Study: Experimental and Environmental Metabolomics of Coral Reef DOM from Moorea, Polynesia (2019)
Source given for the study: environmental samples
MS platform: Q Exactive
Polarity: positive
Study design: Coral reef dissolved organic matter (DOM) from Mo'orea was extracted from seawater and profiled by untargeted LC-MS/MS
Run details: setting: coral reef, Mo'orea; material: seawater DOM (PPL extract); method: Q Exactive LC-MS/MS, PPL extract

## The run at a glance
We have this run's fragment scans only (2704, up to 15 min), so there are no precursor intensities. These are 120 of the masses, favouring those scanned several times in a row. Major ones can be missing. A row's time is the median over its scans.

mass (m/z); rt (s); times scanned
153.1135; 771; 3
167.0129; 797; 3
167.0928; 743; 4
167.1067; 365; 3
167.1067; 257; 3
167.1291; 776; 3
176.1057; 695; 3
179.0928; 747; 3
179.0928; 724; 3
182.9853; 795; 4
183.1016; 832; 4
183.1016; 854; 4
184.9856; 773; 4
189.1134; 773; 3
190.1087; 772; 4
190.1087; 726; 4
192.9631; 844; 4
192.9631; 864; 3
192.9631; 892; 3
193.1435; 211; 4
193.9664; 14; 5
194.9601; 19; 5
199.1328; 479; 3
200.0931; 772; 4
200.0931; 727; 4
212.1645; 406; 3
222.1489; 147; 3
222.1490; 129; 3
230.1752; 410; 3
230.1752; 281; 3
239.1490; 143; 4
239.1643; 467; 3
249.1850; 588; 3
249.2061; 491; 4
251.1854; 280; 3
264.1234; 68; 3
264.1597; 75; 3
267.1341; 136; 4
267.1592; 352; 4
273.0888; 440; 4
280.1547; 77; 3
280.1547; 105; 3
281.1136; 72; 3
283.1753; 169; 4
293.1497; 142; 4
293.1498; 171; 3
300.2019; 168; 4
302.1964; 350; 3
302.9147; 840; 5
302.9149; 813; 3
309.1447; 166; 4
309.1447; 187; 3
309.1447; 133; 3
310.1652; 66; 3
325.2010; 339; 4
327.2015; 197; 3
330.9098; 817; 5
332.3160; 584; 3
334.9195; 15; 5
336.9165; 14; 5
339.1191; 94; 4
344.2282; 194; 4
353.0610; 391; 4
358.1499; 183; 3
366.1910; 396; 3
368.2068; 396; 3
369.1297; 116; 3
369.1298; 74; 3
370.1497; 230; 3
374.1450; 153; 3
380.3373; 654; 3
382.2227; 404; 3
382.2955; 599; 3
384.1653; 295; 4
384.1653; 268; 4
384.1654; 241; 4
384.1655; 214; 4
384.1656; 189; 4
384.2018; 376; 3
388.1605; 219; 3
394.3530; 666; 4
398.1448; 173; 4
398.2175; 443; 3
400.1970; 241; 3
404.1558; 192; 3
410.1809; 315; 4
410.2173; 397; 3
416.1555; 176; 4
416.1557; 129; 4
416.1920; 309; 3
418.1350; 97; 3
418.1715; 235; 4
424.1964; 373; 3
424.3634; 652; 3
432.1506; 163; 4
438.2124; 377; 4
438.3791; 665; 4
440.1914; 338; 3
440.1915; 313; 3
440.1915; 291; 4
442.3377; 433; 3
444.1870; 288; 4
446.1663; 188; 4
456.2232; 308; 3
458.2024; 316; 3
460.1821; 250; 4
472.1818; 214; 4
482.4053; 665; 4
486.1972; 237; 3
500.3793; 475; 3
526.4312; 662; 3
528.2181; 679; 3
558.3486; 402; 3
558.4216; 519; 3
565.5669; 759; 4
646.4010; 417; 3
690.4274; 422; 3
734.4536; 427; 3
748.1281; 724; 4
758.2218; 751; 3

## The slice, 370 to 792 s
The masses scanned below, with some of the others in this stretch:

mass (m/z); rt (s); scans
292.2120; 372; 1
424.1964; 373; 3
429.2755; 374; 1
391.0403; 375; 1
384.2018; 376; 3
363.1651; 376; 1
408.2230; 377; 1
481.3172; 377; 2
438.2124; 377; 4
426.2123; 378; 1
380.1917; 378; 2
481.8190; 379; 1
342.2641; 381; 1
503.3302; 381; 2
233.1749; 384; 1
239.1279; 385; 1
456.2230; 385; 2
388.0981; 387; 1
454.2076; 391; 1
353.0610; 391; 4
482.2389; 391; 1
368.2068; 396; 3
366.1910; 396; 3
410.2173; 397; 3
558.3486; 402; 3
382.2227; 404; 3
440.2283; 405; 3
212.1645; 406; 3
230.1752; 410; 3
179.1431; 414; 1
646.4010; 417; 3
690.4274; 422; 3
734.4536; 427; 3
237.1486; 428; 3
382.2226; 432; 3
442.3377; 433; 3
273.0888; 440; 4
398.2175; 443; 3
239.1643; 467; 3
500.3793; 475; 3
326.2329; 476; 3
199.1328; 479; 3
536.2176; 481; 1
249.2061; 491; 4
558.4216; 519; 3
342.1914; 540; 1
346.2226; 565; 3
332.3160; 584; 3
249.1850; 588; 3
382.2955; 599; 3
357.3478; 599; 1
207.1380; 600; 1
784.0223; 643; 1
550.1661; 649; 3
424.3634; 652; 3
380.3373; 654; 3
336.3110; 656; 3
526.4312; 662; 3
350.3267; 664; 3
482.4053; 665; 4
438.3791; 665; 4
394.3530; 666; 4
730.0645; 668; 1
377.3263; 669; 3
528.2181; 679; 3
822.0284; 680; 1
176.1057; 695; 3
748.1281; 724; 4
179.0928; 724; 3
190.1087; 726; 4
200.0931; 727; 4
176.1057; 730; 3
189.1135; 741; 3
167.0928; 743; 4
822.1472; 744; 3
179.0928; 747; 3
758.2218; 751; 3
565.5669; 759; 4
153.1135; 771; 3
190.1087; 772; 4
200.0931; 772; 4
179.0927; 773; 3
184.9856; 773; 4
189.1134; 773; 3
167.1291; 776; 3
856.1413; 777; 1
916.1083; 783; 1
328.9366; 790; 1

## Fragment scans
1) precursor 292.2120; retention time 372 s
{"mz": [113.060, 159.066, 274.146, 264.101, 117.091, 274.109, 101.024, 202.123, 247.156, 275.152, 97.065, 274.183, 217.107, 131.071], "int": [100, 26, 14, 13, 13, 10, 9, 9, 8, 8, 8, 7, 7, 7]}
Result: Likely formula C14H26O5 ([M+NH4]+, ion C14H30NO5+). This scan alone may not settle the call. Estimated probability 0.87.
Peak formulas, by exact mass: m/z 159.066 C7H11O4+ | m/z 131.071 C6H11O3+ | m/z 117.091 C6H13O2+ | m/z 113.060 C6H9O2+ | m/z 101.024 C4H5O3+ | m/z 97.065 C6H9O+

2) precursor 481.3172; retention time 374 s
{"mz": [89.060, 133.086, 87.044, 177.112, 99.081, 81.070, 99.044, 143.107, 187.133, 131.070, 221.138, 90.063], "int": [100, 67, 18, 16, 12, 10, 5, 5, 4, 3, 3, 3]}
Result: Small ions: 133.086 C6H13O3+, 99.081 C6H11O+, 89.060 C4H9O2+, 87.044 C4H7O2+, 81.070 C6H9+. Commonly read as 133.086 (polyethylene glycol unit), 89.060 (polyethylene glycol unit), though other structures fit. Tentative formulas, best first: C27H45O7+ 0.30. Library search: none.

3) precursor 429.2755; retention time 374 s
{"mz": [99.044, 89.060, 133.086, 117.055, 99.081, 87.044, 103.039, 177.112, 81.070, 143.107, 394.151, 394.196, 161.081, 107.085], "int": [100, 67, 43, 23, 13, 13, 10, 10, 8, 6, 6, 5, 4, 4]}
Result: Small ions: 143.107 C8H15O2+, 133.086 C6H13O3+, 117.055 C5H9O3+, 103.039 C4H7O3+, 99.081 C6H11O+, 99.044 C5H7O2+, 89.060 C4H9O2+, 87.044 C4H7O2+, 81.070 C6H9+. Commonly read as 133.086 (polyethylene glycol unit), 89.060 (polyethylene glycol unit), though other structures fit. No confident formula. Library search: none.

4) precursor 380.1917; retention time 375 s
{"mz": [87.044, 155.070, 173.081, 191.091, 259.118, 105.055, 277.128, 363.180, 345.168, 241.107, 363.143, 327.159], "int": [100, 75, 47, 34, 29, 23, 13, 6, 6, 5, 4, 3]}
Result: [M+NH4]+ of C16H26O9, probably CC(O)CC(=O)OC(C)CC(=O)OC(C)CC(=O)OC(C)CC(=O)O. Estimated probability 0.71. Class: Carboxylic acids and derivatives.
Peak formulas, by exact mass: m/z 277.128 C12H21O7+ | m/z 259.118 C12H19O6+ | m/z 191.091 C8H15O5+ | m/z 173.081 C8H13O4+ | m/z 155.070 C8H11O3+ | m/z 105.055 C4H9O3+ | m/z 87.044 C4H7O2+
Chance of each structure for C16H26O9 [M+NH4]+: CC(O)CC(=O)OC(C)CC(=O)OC(C)CC(=O)OC(C)CC(=O)O: 71% | other: 29%

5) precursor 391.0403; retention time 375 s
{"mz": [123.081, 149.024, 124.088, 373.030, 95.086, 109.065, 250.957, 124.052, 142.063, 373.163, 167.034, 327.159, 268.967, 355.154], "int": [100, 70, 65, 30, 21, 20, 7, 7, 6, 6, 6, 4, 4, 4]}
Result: Losses from the precursor: H2O to 373.030. Small ions: 123.081 C8H11O+, 109.065 C7H9O+, 95.086 C7H11+. Tentative formulas, best first: C12H17NaO11P+ 0.29; C19H16ClO5S+ 0.12. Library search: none.

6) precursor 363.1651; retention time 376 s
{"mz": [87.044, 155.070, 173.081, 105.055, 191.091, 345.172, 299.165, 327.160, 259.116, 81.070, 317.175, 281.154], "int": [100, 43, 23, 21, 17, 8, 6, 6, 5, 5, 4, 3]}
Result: Elutes with scan 4, and the two masses fit one molecule, C16H26O9, as [M+NH4]+ there and [M+H]+ here. Tentatively CC(O)CC(=O)OC(C)CC(=O)OC(C)CC(=O)OC(C)CC(=O)O (C16H26O9, [M+H]+). Estimated probability 0.50. Class: Carboxylic acids and derivatives.
Peak formulas, by exact mass: m/z 191.091 C8H15O5+ | m/z 173.081 C8H13O4+ | m/z 155.070 C8H11O3+ | m/z 105.055 C4H9O3+ | m/z 87.044 C4H7O2+ | m/z 81.070 C6H9+
Chance of each structure for C16H26O9 [M+H]+: CC(O)CC(=O)OC(C)CC(=O)OC(C)CC(=O)OC(C)CC(=O)O: 50% | other: 50%

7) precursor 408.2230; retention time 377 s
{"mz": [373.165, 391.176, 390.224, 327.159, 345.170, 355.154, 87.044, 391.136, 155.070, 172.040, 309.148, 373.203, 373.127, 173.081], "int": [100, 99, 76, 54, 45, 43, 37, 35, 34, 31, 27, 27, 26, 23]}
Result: Composition C18H34NO9+; not identified further. This scan alone may not settle the call. Some main peaks are unassigned, so the spectrum may be mixed.

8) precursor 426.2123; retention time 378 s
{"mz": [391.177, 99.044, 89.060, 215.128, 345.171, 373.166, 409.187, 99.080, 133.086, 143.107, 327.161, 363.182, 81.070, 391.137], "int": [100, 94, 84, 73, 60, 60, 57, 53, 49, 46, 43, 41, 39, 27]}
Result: Likely formula C21H28O8 ([M+NH4]+, ion C21H32NO8+). Estimated probability 0.95.
Peak formulas, by exact mass: m/z 409.187 C21H29O8+ (loss of NH3) | m/z 373.166 C21H25O6+ (loss of 2 H2O + NH3) | m/z 345.171 C20H25O5+ | m/z 215.128 C11H19O4+ | m/z 143.107 C8H15O2+ | m/z 133.086 C6H13O3+ | m/z 99.080 C6H11O+ | m/z 99.044 C5H7O2+ | m/z 89.060 C4H9O2+ | m/z 81.070 C6H9+

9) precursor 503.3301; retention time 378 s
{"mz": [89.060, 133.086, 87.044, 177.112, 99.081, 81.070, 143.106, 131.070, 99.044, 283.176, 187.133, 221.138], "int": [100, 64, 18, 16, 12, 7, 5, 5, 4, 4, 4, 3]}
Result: Small ions: 133.086 C6H13O3+, 99.081 C6H11O+, 89.060 C4H9O2+, 87.044 C4H7O2+, 81.070 C6H9+. Commonly read as 133.086 (polyethylene glycol unit), 89.060 (polyethylene glycol unit), though other structures fit. No confident formula. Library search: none.

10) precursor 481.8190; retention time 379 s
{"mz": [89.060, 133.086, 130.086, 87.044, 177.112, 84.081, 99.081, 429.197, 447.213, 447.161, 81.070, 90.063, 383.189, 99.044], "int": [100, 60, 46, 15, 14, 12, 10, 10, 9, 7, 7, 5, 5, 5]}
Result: Small ions: 133.086 C6H13O3+, 130.086 C6H12NO2+, 99.081 C6H11O+, 99.044 C5H7O2+, 89.060 C4H9O2+, 87.044 C4H7O2+, 84.081 C5H10N+, 81.070 C6H9+. Commonly read as 133.086 (polyethylene glycol unit), 89.060 (polyethylene glycol unit), though other structures fit. No confident formula. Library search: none.

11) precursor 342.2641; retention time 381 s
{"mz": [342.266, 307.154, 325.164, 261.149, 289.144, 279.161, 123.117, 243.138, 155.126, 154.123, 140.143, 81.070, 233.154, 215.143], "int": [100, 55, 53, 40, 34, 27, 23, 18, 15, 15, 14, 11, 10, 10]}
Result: Ion formula probably C19H36NO4+. Some main peaks are unassigned, so the spectrum may be mixed.

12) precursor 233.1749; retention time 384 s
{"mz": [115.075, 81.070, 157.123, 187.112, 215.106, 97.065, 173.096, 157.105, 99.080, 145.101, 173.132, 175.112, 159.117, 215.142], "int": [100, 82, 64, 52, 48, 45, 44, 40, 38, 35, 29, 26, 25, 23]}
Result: Composition C12H25O4+; not identified further. This scan alone may not settle the call. Estimated probability 0.97.
Peak formulas, by exact mass: m/z 157.123 C9H17O2+ (loss of C3H8O2) | m/z 145.101 C11H13+ | m/z 115.075 C6H11O2+ | m/z 99.080 C6H11O+ | m/z 97.065 C6H9O+ | m/z 81.070 C6H9+

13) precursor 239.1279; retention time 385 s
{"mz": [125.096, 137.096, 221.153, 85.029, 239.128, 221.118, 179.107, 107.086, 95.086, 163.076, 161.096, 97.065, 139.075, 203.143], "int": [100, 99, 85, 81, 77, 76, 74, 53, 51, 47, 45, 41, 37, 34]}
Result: Likely formula C13H18O4 ([M+H]+, ion C13H19O4+). Estimated probability 0.84.
Peak formulas, by exact mass: m/z 239.128 precursor | m/z 221.118 C13H17O3+ (loss of H2O) | m/z 179.107 C11H15O2+ (loss of C2H4O2) | m/z 163.076 C10H11O2+ (loss of C3H8O2) | m/z 161.096 C11H13O+ (loss of C2H6O3) | m/z 139.075 C8H11O2+ | m/z 137.096 C9H13O+ | m/z 125.096 C8H13O+ | m/z 107.086 C8H11+ | m/z 97.065 C6H9O+ | m/z 95.086 C7H11+ | m/z 85.029 C4H5O2+

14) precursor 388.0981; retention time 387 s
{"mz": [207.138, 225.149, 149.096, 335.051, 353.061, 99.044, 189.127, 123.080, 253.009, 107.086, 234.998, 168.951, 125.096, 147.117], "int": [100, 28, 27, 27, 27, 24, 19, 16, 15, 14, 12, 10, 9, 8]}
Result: Losses from the precursor: H2O + NH3 to 353.061. Small ions: 149.096 C10H13O+, 147.117 C11H15+, 125.096 C8H13O+, 123.080 C8H11O+, 107.086 C8H11+, 99.044 C5H7O2+. Tentative formulas, best first: C10H24NNaO11P+ 0.16. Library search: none.

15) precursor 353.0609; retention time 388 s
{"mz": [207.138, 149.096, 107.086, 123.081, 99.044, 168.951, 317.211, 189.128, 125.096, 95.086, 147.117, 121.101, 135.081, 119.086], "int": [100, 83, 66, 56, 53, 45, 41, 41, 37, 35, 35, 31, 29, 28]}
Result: Small ions: 149.096 C10H13O+, 147.117 C11H15+, 135.081 C9H11O+, 125.096 C8H13O+, 123.081 C8H11O+, 121.101 C9H13+, 119.086 C9H11+, 107.086 C8H11+, 99.044 C5H7O2+, 95.086 C7H11+. No confident formula. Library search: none.

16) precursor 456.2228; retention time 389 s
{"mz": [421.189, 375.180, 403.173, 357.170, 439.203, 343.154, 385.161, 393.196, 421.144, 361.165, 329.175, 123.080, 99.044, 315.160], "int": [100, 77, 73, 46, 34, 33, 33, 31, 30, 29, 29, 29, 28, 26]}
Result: Likely formula C22H30O9 ([M+NH4]+, ion C22H34NO9+). Estimated probability 0.96.
Peak formulas, by exact mass: m/z 375.180 C21H27O6+ | m/z 361.165 C20H25O6+ | m/z 357.170 C21H25O5+ | m/z 343.154 C20H23O5+ | m/z 329.175 C20H25O4+ | m/z 315.160 C19H23O4+ | m/z 123.080 C8H11O+ | m/z 99.044 C5H7O2+

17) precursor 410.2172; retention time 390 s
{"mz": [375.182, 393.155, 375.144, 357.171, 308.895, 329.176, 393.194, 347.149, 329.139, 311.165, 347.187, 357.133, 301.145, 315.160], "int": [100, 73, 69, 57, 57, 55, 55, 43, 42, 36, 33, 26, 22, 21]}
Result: Likely formula C21H28O7 ([M+NH4]+, ion C21H32NO7+).

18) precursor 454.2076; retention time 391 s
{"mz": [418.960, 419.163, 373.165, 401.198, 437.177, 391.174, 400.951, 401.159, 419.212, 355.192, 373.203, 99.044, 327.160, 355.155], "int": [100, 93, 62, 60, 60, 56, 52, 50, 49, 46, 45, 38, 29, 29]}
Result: Composition C22H32NO9+; not identified further. This scan alone may not settle the call.

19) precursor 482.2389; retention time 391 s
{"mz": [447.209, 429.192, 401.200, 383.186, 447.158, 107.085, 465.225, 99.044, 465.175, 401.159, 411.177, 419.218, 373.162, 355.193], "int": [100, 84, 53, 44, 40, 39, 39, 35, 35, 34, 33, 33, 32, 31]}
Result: Likely formula C24H32O9 ([M+NH4]+, ion C24H36NO9+). Estimated probability 0.91.
Peak formulas, by exact mass: m/z 429.192 C24H29O7+ (loss of 2 H2O + NH3) | m/z 401.159 C22H25O7+ | m/z 383.186 C23H27O5+ | m/z 107.085 C8H11+ | m/z 99.044 C5H7O2+

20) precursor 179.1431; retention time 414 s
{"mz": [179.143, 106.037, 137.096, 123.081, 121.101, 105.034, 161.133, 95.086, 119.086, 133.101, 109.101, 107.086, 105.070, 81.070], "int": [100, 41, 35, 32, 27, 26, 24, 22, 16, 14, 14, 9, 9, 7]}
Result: Composition C12H19O+; not identified further. Estimated probability 1.00.
Peak formulas, by exact mass: m/z 179.143 precursor | m/z 161.133 C12H17+ (loss of H2O) | m/z 137.096 C9H13O+ (loss of C3H6) | m/z 133.101 C10H13+ (loss of C2H6O) | m/z 123.081 C8H11O+ (loss of C4H8) | m/z 121.101 C9H13+ (loss of C3H6O) | m/z 119.086 C9H11+ (loss of C3H8O) | m/z 109.101 C8H13+ (loss of C4H6O) | m/z 107.086 C8H11+ (loss of C4H8O) | m/z 105.070 C8H9+ (loss of C4H10O) | m/z 95.086 C7H11+ (loss of C5H8O) | m/z 81.070 C6H9+ (loss of C6H10O)

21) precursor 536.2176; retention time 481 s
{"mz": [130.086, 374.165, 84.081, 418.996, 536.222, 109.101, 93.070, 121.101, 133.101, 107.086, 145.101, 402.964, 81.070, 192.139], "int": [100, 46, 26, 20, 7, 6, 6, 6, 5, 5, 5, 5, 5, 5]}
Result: Losses from the precursor: C6H10O5 to 374.165. Small ions: 145.101 C11H13+, 133.101 C10H13+, 130.086 C6H12NO2+, 121.101 C9H13+, 109.101 C8H13+, 107.086 C8H11+, 93.070 C7H9+, 84.081 C5H10N+, 81.070 C6H9+. Commonly read as 84.081 (lysine or pipecolate immonium), though other structures fit. Tentative formulas, best first: C19H38NO16+ 0.27. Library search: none.

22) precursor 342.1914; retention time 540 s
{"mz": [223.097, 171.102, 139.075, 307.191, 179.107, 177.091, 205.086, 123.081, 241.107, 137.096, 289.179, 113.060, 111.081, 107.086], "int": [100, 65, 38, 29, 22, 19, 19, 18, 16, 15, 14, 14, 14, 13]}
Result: Likely formula C17H24O6 ([M+NH4]+, ion C17H28NO6+). Estimated probability 0.88.
Peak formulas, by exact mass: m/z 241.107 C12H17O5+ | m/z 223.097 C12H15O4+ | m/z 179.107 C11H15O2+ | m/z 177.091 C11H13O2+ | m/z 171.102 C9H15O3+ | m/z 139.075 C8H11O2+ | m/z 137.096 C9H13O+ | m/z 123.081 C8H11O+ | m/z 113.060 C6H9O2+ | m/z 111.081 C7H11O+ | m/z 107.086 C8H11+

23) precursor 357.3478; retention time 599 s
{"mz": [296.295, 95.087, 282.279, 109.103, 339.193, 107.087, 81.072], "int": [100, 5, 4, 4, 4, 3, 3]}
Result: Tentative formulas, best first: C21H45N2O2+ 0.14. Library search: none.

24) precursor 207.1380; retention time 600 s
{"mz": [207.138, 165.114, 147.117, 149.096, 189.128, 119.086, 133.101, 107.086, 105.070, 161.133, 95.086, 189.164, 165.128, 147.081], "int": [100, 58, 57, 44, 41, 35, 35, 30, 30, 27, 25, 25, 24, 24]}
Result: Composition C13H19O2+; not identified further. Estimated probability 1.00.
Peak formulas, by exact mass: m/z 207.138 precursor | m/z 189.128 C13H17O+ (loss of H2O) | m/z 165.128 C11H17O+ (loss of C2H2O) | m/z 161.133 C12H17+ (loss of CH2O2) | m/z 149.096 C10H13O+ (loss of C3H6O) | m/z 147.117 C11H15+ (loss of C2H4O2) | m/z 147.081 C10H11O+ (loss of C3H8O) | m/z 133.101 C10H13+ (loss of C3H6O2) | m/z 119.086 C9H11+ (loss of C4H8O2) | m/z 107.086 C8H11+ | m/z 105.070 C8H9+ | m/z 95.086 C7H11+

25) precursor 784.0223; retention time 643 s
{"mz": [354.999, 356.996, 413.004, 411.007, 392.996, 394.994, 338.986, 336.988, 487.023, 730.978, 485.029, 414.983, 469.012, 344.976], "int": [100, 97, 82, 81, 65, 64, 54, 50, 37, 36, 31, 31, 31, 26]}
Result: No confident formula. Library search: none.

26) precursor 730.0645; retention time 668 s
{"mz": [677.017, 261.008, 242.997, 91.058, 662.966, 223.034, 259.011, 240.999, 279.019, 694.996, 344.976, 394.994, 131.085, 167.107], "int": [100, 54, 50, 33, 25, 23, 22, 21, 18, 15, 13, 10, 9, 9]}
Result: Small ions: 131.085 C10H11+. No confident formula. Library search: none.

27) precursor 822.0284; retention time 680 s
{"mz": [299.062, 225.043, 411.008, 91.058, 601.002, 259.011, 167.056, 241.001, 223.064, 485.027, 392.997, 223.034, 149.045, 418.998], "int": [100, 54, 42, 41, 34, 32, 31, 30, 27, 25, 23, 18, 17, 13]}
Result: Reads as siloxane background ion. Estimated probability 0.95.

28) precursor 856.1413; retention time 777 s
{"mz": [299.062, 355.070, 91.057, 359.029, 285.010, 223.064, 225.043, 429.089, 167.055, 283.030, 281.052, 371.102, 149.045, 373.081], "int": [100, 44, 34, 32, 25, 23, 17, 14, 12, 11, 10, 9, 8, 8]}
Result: Reads as siloxane background ion. Estimated probability 0.95.

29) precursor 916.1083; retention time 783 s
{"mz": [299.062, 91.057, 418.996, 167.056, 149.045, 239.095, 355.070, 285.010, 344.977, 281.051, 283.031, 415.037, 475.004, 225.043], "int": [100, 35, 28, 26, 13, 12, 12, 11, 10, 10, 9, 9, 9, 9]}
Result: Reads as siloxane background ion. Estimated probability 0.95.

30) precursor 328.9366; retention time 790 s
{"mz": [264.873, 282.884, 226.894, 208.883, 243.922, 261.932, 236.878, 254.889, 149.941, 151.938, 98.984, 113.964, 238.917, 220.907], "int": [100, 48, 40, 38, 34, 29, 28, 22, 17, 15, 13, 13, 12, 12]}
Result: Reads as inorganic or metal-containing ion. Estimated probability 0.80.

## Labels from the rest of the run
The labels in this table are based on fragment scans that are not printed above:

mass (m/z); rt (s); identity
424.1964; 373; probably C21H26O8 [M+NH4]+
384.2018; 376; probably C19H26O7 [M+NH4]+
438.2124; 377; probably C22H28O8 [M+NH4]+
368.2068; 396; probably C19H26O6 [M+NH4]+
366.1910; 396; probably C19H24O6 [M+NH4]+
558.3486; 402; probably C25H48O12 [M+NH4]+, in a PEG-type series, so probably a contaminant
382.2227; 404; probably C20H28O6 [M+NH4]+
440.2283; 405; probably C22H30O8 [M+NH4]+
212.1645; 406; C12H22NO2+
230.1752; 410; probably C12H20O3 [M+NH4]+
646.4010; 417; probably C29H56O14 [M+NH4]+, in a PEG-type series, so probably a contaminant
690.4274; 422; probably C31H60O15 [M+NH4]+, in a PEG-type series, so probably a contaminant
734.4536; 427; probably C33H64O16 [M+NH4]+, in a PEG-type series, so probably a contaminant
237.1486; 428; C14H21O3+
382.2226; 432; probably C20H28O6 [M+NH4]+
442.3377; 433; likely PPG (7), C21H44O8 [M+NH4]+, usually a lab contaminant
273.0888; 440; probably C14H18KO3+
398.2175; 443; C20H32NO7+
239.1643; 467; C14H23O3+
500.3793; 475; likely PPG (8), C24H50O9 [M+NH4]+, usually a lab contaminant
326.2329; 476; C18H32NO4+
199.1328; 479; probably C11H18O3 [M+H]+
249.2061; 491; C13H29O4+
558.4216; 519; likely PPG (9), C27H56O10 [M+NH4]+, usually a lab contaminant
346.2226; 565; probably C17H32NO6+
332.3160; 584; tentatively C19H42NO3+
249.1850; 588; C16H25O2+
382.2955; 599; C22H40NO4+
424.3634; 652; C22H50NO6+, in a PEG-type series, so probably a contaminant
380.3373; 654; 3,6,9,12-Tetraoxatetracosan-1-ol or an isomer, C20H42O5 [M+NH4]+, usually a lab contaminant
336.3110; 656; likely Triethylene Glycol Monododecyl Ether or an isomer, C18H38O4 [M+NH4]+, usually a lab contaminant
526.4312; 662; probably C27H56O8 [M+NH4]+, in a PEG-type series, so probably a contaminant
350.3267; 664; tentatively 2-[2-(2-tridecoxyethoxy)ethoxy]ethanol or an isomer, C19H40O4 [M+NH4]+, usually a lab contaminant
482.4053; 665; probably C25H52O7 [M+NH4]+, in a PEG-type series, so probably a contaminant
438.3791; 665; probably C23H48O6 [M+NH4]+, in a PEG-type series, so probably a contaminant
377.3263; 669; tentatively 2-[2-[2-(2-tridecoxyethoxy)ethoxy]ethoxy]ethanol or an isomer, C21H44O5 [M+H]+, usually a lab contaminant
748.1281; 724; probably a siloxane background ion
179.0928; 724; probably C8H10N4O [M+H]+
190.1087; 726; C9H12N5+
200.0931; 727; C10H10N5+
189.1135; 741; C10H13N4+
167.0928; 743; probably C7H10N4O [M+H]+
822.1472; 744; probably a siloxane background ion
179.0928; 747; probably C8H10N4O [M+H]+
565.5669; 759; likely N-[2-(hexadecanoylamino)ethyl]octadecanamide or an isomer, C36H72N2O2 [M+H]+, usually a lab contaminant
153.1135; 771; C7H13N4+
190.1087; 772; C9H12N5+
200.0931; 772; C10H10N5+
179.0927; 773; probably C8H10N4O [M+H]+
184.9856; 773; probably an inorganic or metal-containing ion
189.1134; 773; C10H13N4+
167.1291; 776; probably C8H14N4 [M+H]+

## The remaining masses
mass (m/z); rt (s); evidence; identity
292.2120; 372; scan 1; probably C14H26O5 [M+NH4]+
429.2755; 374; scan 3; unknown
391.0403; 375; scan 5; unknown
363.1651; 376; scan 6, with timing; probably [M+H]+ of the molecule that gives 380.1917 (C16H26O9)
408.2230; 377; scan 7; probably C18H34NO9+ (the spectrum may be mixed)
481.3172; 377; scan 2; unknown
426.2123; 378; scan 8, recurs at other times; probably C21H28O8 [M+NH4]+ (perhaps background, or a peak's tail)
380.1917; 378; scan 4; likely CC(O)CC(=O)OC(C)CC(=O)OC(C)CC(=O)OC(C)CC(=O)O, C16H26O9 [M+NH4]+
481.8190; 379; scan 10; unknown
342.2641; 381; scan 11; tentatively C19H36NO4+ (the spectrum may be mixed)
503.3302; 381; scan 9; unknown
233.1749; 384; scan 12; probably C12H25O4+
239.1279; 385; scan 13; probably C13H18O4 [M+H]+
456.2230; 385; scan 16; probably C22H30O9 [M+NH4]+
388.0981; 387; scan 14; unknown
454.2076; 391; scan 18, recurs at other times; probably C22H32NO9+ (perhaps background, or a peak's tail)
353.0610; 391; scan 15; unknown
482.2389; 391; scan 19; probably C24H32O9 [M+NH4]+
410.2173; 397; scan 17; probably C21H28O7 [M+NH4]+
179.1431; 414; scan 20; C12H19O+
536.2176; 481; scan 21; unknown
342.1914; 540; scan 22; probably C17H24O6 [M+NH4]+
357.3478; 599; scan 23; unknown
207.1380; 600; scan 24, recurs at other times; C13H19O2+ (perhaps background, or a peak's tail)
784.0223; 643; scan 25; unknown
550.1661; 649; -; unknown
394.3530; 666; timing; probably [M+NH4]+ of the molecule that gives 377.3263 (C21H44O5), usually a lab contaminant
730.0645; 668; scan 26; unknown
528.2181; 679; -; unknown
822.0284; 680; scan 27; probably a siloxane background ion
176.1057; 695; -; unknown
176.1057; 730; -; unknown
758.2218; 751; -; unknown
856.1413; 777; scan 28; probably a siloxane background ion
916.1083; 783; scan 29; probably a siloxane background ion
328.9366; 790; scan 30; probably an inorganic or metal-containing ion

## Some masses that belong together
- At 378 s, 2 masses probably come from one molecule, likely CC(O)CC(=O)OC(C)CC(=O)OC(C)CC(=O)OC(C)CC(=O)O (C16H26O9): 380.1917 [M+NH4]+ and 363.1651 [M+H]+.
- At 669 s, 2 masses probably come from one molecule, tentatively 2-[2-[2-(2-tridecoxyethoxy)ethoxy]ethoxy]ethanol or an isomer (C21H44O5), usually a lab contaminant: 377.3263 [M+H]+ and 394.3530 [M+NH4]+.